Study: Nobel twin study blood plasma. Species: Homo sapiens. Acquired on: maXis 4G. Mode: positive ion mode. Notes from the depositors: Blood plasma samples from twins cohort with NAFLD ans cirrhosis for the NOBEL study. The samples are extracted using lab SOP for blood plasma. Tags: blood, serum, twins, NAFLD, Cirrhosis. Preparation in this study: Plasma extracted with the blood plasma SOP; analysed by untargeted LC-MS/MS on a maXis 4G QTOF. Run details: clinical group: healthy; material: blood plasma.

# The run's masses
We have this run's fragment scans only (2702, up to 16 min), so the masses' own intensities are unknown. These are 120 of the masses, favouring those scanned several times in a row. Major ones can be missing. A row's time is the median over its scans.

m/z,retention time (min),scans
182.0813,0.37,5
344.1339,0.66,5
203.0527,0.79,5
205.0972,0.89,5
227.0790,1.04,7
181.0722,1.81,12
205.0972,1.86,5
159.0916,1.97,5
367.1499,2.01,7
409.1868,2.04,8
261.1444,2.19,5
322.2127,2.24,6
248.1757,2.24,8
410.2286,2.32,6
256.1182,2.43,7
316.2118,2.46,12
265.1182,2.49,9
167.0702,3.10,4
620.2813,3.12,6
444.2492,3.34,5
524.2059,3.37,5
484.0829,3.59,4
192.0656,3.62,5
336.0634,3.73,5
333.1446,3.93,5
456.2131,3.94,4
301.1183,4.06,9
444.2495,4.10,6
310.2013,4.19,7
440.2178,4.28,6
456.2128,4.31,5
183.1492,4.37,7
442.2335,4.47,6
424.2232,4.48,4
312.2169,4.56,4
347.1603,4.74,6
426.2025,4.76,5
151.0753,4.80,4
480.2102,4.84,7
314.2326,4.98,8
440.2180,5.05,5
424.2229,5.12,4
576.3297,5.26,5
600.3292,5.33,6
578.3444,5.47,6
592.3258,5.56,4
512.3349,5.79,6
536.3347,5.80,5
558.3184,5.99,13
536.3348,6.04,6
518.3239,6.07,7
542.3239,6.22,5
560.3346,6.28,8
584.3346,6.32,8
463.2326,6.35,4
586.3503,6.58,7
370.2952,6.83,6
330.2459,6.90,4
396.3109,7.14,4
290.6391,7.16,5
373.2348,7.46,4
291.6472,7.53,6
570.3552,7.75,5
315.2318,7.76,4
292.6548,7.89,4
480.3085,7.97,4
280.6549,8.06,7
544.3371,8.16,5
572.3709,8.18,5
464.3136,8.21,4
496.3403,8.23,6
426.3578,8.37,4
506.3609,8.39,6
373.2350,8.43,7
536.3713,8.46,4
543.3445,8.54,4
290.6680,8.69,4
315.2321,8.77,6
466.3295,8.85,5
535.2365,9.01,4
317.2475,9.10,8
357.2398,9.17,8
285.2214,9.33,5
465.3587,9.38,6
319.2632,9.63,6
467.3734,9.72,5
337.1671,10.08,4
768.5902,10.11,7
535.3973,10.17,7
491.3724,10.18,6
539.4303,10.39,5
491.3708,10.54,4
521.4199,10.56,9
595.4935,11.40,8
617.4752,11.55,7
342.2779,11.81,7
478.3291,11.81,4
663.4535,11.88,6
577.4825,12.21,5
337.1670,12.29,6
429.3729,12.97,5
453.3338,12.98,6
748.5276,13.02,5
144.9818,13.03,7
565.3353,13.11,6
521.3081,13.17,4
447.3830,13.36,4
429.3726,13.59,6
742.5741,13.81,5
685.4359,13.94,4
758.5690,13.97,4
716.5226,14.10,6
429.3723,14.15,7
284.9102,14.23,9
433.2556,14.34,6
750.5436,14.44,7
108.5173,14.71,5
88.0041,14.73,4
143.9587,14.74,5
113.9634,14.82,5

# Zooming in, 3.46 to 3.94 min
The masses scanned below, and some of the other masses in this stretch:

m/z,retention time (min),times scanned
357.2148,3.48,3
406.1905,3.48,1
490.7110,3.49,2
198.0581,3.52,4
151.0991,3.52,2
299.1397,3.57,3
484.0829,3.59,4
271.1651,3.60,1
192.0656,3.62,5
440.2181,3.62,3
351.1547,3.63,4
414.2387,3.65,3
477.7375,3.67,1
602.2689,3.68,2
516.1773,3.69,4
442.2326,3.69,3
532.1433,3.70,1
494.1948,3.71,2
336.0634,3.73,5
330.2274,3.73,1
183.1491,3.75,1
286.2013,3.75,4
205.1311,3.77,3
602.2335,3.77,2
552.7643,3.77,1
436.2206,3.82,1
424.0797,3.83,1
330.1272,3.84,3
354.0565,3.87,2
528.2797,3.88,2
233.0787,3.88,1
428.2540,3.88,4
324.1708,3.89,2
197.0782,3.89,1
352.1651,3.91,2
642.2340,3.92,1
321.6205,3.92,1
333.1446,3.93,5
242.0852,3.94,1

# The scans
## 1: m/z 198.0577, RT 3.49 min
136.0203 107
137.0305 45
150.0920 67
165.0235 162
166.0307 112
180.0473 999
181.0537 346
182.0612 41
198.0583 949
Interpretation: Best ion formula, uncertain: C9H12NO2S+. This spectrum alone may not be enough to confirm it. (p = 0.77).
Fragment ions: m/z 136.0203 C7H6NS+ loss of C2H6O2; m/z 165.0235 C8H7NOS+•; m/z 180.0473 C9H10NOS+ loss of H2O; m/z 198.0583 C9H12NO2S+ (precursor)

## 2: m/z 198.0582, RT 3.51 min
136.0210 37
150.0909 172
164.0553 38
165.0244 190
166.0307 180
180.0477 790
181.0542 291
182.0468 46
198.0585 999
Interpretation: Best ion formula, uncertain: C9H12NO2S+. This spectrum alone may not be enough to confirm it. (p = 0.84).
Fragment ions: m/z 136.0210 C7H6NS+ loss of C2H6O2; m/z 150.0909 C9H12NO+ loss of OS; m/z 165.0244 C8H7NOS+•; m/z 180.0477 C9H10NOS+ loss of H2O; m/z 181.0542 C9H11NOS+•; m/z 198.0585 C9H12NO2S+ (precursor)

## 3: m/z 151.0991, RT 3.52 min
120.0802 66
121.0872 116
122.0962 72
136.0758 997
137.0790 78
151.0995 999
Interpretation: Neutral losses: CH2O to 121.0872. Fragments with one fitting formula: 136.0758 C8H10NO+, 122.0962 C8H12N+, 120.0802 C8H10N+.

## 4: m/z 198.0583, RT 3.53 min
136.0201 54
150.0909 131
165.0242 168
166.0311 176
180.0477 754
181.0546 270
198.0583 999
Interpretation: C9H12NO2S+; most likely C9H11NO2S as [M+H]+. No structure assigned. (p = 0.83).
Fragment ions: m/z 150.0909 C9H12NO+ loss of OS; m/z 165.0242 C8H7NOS+•; m/z 166.0311 C8H8NOS+ loss of CH4O; m/z 180.0477 C9H10NOS+ loss of H2O; m/z 181.0546 C9H11NOS+•; m/z 198.0583 C9H12NO2S+ (precursor)

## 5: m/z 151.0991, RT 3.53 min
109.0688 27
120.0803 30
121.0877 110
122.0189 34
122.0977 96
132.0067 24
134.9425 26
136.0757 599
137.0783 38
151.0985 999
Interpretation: Neutral losses: CH2O to 121.0877. Fragments with one fitting formula: 136.0757 C8H10NO+.

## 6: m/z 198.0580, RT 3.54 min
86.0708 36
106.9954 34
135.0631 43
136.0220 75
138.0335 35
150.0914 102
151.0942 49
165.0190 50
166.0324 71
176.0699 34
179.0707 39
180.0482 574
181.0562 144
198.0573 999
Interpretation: Best ion formula, uncertain: C9H12NO2S+. This spectrum alone may not be enough to confirm it. (p = 0.84).
Fragment ions: m/z 136.0220 C7H6NS+ loss of C2H6O2; m/z 150.0914 C9H12NO+ loss of OS; m/z 166.0324 C8H8NOS+ loss of CH4O; m/z 180.0482 C9H10NOS+ loss of H2O; m/z 198.0573 C9H12NO2S+ (precursor)

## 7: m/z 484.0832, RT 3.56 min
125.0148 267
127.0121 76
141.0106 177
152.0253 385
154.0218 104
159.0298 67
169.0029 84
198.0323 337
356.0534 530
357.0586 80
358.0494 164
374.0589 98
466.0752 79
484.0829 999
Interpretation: [M+H]+ of C21H22ClNO8S; a weak lead is O=C(O)C1OC(OC(=O)C(c2ccccc2Cl)N2CCc3sccc3C2)C(O)C(O)C1O or something close to it. (p = 0.52). Class: Organooxygen compounds.
Fragment ions: m/z 125.0148 C7H6Cl+; m/z 141.0106 C7H6ClO+; m/z 152.0253 C8H7ClN+; m/z 356.0534 C15H15ClNO7+; m/z 358.0494 C15H17ClNO5S+; m/z 484.0829 C21H23ClNO8S+ (precursor)
Structure candidates for C21H22ClNO8S [M+H]+, most likely first: O=C(O)C1OC(OC(=O)C(c2ccccc2Cl)N2CCc3sccc3C2)C(O)C(O)C1O, p=0.42; something else, p=0.58

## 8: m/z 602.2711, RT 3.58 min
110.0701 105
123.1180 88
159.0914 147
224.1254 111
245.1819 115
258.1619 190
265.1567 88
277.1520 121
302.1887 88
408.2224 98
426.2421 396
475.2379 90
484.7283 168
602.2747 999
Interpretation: Fragments with one fitting formula: 159.0914 C10H11N2+.

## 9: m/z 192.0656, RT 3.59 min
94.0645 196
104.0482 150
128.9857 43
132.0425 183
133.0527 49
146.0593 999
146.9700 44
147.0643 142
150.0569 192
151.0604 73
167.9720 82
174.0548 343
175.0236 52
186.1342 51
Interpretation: Composition C10H10NO3+; not identified further. A better scan would help confirm this. (p = 0.98).
Fragment ions: m/z 94.0645 C6H8N+ loss of C4H2O3; m/z 146.0593 C9H8NO+ loss of CH2O2; m/z 174.0548 C10H8NO2+ loss of H2O
Structure candidates for C10H9NO3 [M+H]+, most likely first: (2-oxo-2,3-dihydro-1H-indol-3-yl)acetic acid, O=C(O)CC1C(O)=Nc2ccccc21, p=0.14; something else, p=0.86

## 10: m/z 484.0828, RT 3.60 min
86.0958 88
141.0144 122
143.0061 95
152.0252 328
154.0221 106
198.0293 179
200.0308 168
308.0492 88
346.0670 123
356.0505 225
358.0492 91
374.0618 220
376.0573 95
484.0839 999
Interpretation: [M+H]+ of C21H22ClNO8S; a weak lead is O=C(O)C1OC(OC(=O)C(c2ccccc2Cl)N2CCc3sccc3C2)C(O)C(O)C1O or something close to it. (p = 0.52). Class: Organooxygen compounds.
Fragment ions: m/z 86.0958 C5H12N+; m/z 152.0252 C8H7ClN+; m/z 200.0308 C5H11ClNO5+; m/z 308.0492 C15H15ClNO2S+; m/z 346.0670 C17H14O8+•; m/z 356.0505 C19H15ClNO2S+; m/z 358.0492 C18H14O6S+•; m/z 374.0618 C15H17ClNO8+; m/z 376.0573 C18H15ClNO6+; m/z 484.0839 C21H23ClNO8S+ (precursor)
Structure candidates for C21H22ClNO8S [M+H]+, most likely first: O=C(O)C1OC(OC(=O)C(c2ccccc2Cl)N2CCc3sccc3C2)C(O)C(O)C1O, p=0.41; something else, p=0.59

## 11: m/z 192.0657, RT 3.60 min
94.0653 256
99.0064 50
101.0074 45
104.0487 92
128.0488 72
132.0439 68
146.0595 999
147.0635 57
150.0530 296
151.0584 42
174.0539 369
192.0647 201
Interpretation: C10H10NO3+; most likely C10H9NO3 as [M+H]+. No structure assigned. (p = 0.86).
Fragment ions: m/z 94.0653 C6H8N+ loss of C4H2O3; m/z 104.0487 C7H6N+ loss of C3H4O3; m/z 128.0488 C9H6N+ loss of CH2O2 + H2O; m/z 132.0439 C8H6NO+ loss of C2H4O2; m/z 146.0595 C9H8NO+ loss of CH2O2; m/z 174.0539 C10H8NO2+ loss of H2O; m/z 192.0647 C10H10NO3+ (precursor)

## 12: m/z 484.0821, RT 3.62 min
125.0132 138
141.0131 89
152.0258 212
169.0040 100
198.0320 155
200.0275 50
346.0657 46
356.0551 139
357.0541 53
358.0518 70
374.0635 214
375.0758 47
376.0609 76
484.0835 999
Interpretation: [M+H]+ of C21H22ClNO8S; a weak lead is O=C(O)C1OC(OC(=O)C(c2ccccc2Cl)N2CCc3sccc3C2)C(O)C(O)C1O or something close to it. (p = 0.52). Class: Organooxygen compounds.
Fragment ions: m/z 141.0131 C4H10ClOS+; m/z 152.0258 C8H7ClN+; m/z 169.0040 C8H6ClO2+; m/z 198.0320 C9H9ClNO2+; m/z 346.0657 C18H17ClNO2S+; m/z 357.0541 C16H18ClO5S+; m/z 374.0635 C15H17ClNO8+; m/z 375.0758 C18H17NO6S+•; m/z 376.0609 C15H19ClNO6S+; m/z 484.0835 C21H23ClNO8S+ (precursor)
Structure candidates for C21H22ClNO8S [M+H]+, most likely first: O=C(O)C1OC(OC(=O)C(c2ccccc2Cl)N2CCc3sccc3C2)C(O)C(O)C1O, p=0.42; something else, p=0.58

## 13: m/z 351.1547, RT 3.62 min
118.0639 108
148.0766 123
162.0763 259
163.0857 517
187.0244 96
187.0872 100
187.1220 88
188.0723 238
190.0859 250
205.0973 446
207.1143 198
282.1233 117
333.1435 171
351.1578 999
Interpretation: Neutral losses: H2O to 333.1435, C6H10O4 to 205.0973.

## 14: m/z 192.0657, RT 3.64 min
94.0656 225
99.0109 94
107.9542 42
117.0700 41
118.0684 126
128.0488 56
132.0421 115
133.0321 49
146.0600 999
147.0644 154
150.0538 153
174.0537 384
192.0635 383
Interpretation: C10H10NO3+; most likely C10H9NO3 as [M+H]+. No structure assigned. A better scan would help confirm this. (p = 0.84).
Fragment ions: m/z 94.0656 C6H8N+ loss of C4H2O3; m/z 117.0700 C9H9+ loss of CHNO3; m/z 128.0488 C9H6N+ loss of CH2O2 + H2O; m/z 146.0600 C9H8NO+ loss of CH2O2; m/z 150.0538 C8H8NO2+ loss of C2H2O; m/z 174.0537 C10H8NO2+ loss of H2O; m/z 192.0635 C10H10NO3+ (precursor)

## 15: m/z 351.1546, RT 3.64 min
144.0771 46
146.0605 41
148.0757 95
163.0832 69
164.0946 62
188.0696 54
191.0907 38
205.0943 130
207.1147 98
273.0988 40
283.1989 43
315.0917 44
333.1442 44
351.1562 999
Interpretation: C17H23N2O6+; most likely C17H22N2O6 as [M+H]+. No structure assigned. A better scan would help confirm this. (p = 0.71).
Fragment ions: m/z 146.0605 C9H8NO+; m/z 148.0757 C9H10NO+; m/z 164.0946 C9H12N2O+•; m/z 188.0696 C11H10NO2+; m/z 191.0907 C8H15O5+; m/z 273.0988 C15H15NO4+•; m/z 333.1442 C17H21N2O5+ loss of H2O; m/z 351.1562 C17H23N2O6+ (precursor)

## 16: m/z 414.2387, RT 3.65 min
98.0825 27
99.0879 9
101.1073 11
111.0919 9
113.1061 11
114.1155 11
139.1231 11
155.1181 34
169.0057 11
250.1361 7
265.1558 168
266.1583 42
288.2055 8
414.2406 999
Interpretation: Fragments with one fitting formula: 139.1231 C8H15N2+, 111.0919 C6H11N2+, 101.1073 C5H13N2+.

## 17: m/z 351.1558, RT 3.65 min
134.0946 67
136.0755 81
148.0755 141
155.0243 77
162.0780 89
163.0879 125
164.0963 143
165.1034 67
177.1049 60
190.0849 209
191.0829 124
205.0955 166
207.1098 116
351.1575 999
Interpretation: Neutral losses: C8H13NO5 to 148.0755. Fragments with one fitting formula: 136.0755 C8H10NO+.

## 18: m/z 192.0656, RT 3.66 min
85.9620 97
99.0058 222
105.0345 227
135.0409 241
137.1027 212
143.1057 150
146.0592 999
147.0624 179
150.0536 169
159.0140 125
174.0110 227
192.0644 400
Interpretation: Composition C10H10NO3+; not identified further. A better scan would help confirm this.

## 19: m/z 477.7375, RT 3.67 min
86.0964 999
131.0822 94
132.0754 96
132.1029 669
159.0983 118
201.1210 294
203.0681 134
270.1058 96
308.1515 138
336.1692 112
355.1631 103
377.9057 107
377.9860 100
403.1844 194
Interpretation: Fragments with one fitting formula: 86.0964 C5H12N+.

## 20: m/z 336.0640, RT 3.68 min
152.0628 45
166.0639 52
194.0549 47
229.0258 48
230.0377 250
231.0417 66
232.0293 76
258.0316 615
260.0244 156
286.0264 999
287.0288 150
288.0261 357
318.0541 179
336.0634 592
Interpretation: [M+H]+ of C16H14ClNO5; a weak lead is COC(=O)c1c(C)nc(CO)c(C(=O)O)c1-c1ccccc1Cl or something close to it. (p = 0.52). Class: Benzene and substituted derivatives.
Fragment ions: m/z 166.0639 C12H8N+; m/z 229.0258 C10H10ClO4+; m/z 258.0316 C14H9ClNO2+ loss of C2H6O3; m/z 286.0264 C15H9ClNO3+; m/z 336.0634 C16H15ClNO5+ (precursor)
Structure candidates for C16H14ClNO5 [M+H]+, most likely first: COC(=O)c1c(C)nc(CO)c(C(=O)O)c1-c1ccccc1Cl, p=0.46; COC(=O)c1c(CO)nc(C)c(C(=O)O)c1-c1ccccc1Cl (in silico), p=0.06; something else, p=0.48

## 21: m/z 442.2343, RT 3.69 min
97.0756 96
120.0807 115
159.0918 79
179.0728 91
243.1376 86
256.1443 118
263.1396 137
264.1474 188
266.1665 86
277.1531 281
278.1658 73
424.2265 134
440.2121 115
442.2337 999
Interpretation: Fragments with one fitting formula: 159.0918 C10H11N2+, 120.0807 C8H10N+, 97.0756 C5H9N2+.

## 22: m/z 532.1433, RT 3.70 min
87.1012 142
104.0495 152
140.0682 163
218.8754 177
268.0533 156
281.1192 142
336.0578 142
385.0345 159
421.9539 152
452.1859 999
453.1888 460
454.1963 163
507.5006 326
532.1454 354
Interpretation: Neutral losses: SO3 to 452.1859. Fragments with one fitting formula: 104.0495 C7H6N+.

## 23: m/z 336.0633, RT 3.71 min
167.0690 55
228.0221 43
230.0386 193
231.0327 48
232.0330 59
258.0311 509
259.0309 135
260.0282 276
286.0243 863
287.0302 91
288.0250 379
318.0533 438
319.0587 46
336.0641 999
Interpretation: Best ion formula, uncertain: C16H15ClNO5+. A better scan would help confirm this.

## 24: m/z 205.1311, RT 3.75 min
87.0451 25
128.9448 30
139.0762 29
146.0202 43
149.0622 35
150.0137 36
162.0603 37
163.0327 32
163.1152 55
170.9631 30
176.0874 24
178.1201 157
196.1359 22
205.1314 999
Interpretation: Composition C10H18N2NaO+; not identified further. A better scan would help confirm this.

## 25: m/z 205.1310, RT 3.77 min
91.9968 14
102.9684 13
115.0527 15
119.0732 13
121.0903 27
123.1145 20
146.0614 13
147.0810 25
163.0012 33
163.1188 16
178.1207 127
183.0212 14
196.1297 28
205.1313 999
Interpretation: Composition C10H18N2NaO+; not identified further. A better scan would help confirm this.

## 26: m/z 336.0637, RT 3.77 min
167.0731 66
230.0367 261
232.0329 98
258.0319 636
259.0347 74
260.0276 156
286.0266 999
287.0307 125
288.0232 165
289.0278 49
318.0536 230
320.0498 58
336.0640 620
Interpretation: [M+H]+ of C16H14ClNO5; a weak lead is COC(=O)c1c(C)nc(CO)c(C(=O)O)c1-c1ccccc1Cl or something close to it. (p = 0.52). Class: Benzene and substituted derivatives.
Fragment ions: m/z 230.0367 C13H9ClNO+; m/z 258.0319 C14H9ClNO2+ loss of C2H6O3; m/z 286.0266 C15H9ClNO3+; m/z 336.0640 C16H15ClNO5+ (precursor)
Structure candidates for C16H14ClNO5 [M+H]+, most likely first: COC(=O)c1c(C)nc(CO)c(C(=O)O)c1-c1ccccc1Cl, p=0.47; COC(=O)c1c(CO)nc(C)c(C(=O)O)c1-c1ccccc1Cl (in silico), p=0.06; something else, p=0.47

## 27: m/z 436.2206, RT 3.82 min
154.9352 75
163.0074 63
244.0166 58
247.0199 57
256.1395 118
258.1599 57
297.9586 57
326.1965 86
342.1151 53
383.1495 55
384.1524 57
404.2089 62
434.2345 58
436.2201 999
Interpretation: Best ion formula, uncertain: C23H31N3NaO4+. This ion alone may not settle the call.

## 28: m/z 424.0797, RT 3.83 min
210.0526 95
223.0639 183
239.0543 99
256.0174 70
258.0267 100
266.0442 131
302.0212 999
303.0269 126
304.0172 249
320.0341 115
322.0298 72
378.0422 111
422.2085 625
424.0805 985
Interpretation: Composition C19H19ClNO8+; not identified further. A better scan would help confirm this.

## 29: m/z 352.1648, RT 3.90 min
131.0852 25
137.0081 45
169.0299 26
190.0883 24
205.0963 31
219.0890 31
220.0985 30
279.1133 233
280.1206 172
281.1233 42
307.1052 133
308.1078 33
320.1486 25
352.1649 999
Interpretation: Best ion formula, uncertain: C20H22N3O3+.

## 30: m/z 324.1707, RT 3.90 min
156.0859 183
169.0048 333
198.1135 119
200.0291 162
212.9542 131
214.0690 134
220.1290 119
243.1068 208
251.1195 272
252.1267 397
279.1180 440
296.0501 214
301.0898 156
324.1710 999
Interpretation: Best ion formula, uncertain: C19H22N3O2+. A better scan would help confirm this. Some main peaks are unassigned, so the spectrum may be mixed.

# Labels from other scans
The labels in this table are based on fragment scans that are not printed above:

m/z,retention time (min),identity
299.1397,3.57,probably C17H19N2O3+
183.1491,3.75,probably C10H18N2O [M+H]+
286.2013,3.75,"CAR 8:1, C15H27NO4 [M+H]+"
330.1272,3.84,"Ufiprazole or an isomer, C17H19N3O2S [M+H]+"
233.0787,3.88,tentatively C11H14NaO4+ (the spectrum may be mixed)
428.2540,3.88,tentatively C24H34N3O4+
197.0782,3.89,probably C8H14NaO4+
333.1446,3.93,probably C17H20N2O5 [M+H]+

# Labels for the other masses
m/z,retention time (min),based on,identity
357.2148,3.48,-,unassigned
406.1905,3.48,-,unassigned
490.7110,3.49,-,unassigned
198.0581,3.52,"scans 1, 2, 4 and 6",probably C9H11NO2S [M+H]+
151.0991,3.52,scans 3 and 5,unassigned
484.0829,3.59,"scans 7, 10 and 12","tentatively O=C(O)C1OC(OC(=O)C(c2ccccc2Cl)N2CCc3sccc3C2)C(O)C(O)C1O or an isomer, C21H22ClNO8S [M+H]+"
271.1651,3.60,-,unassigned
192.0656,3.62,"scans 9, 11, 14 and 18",probably C10H9NO3 [M+H]+
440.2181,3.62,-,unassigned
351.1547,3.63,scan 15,probably C17H22N2O6 [M+H]+
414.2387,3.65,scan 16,unassigned
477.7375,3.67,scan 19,unassigned
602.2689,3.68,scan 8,unassigned
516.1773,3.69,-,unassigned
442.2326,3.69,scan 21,unassigned
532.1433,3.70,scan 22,unassigned
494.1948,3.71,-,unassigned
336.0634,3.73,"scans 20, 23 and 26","tentatively COC(=O)c1c(C)nc(CO)c(C(=O)O)c1-c1ccccc1Cl or an isomer, C16H14ClNO5 [M+H]+"
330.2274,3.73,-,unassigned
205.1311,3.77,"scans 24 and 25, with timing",probably [M+Na]+ of the molecule that gives 183.1491 (C10H18N2O)
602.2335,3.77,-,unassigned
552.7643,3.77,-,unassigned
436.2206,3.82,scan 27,tentatively C23H31N3NaO4+
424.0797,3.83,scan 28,probably C19H19ClNO8+
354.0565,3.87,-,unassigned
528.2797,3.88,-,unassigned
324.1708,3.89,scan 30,tentatively C19H22N3O2+ (the spectrum may be mixed)
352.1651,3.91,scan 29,tentatively C20H22N3O3+
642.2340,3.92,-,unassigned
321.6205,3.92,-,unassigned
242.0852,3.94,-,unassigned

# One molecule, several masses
- At 3.75 min, 2 masses probably come from one molecule, C10H18N2O: 183.1491 [M+H]+ and 205.1311 [M+Na]+.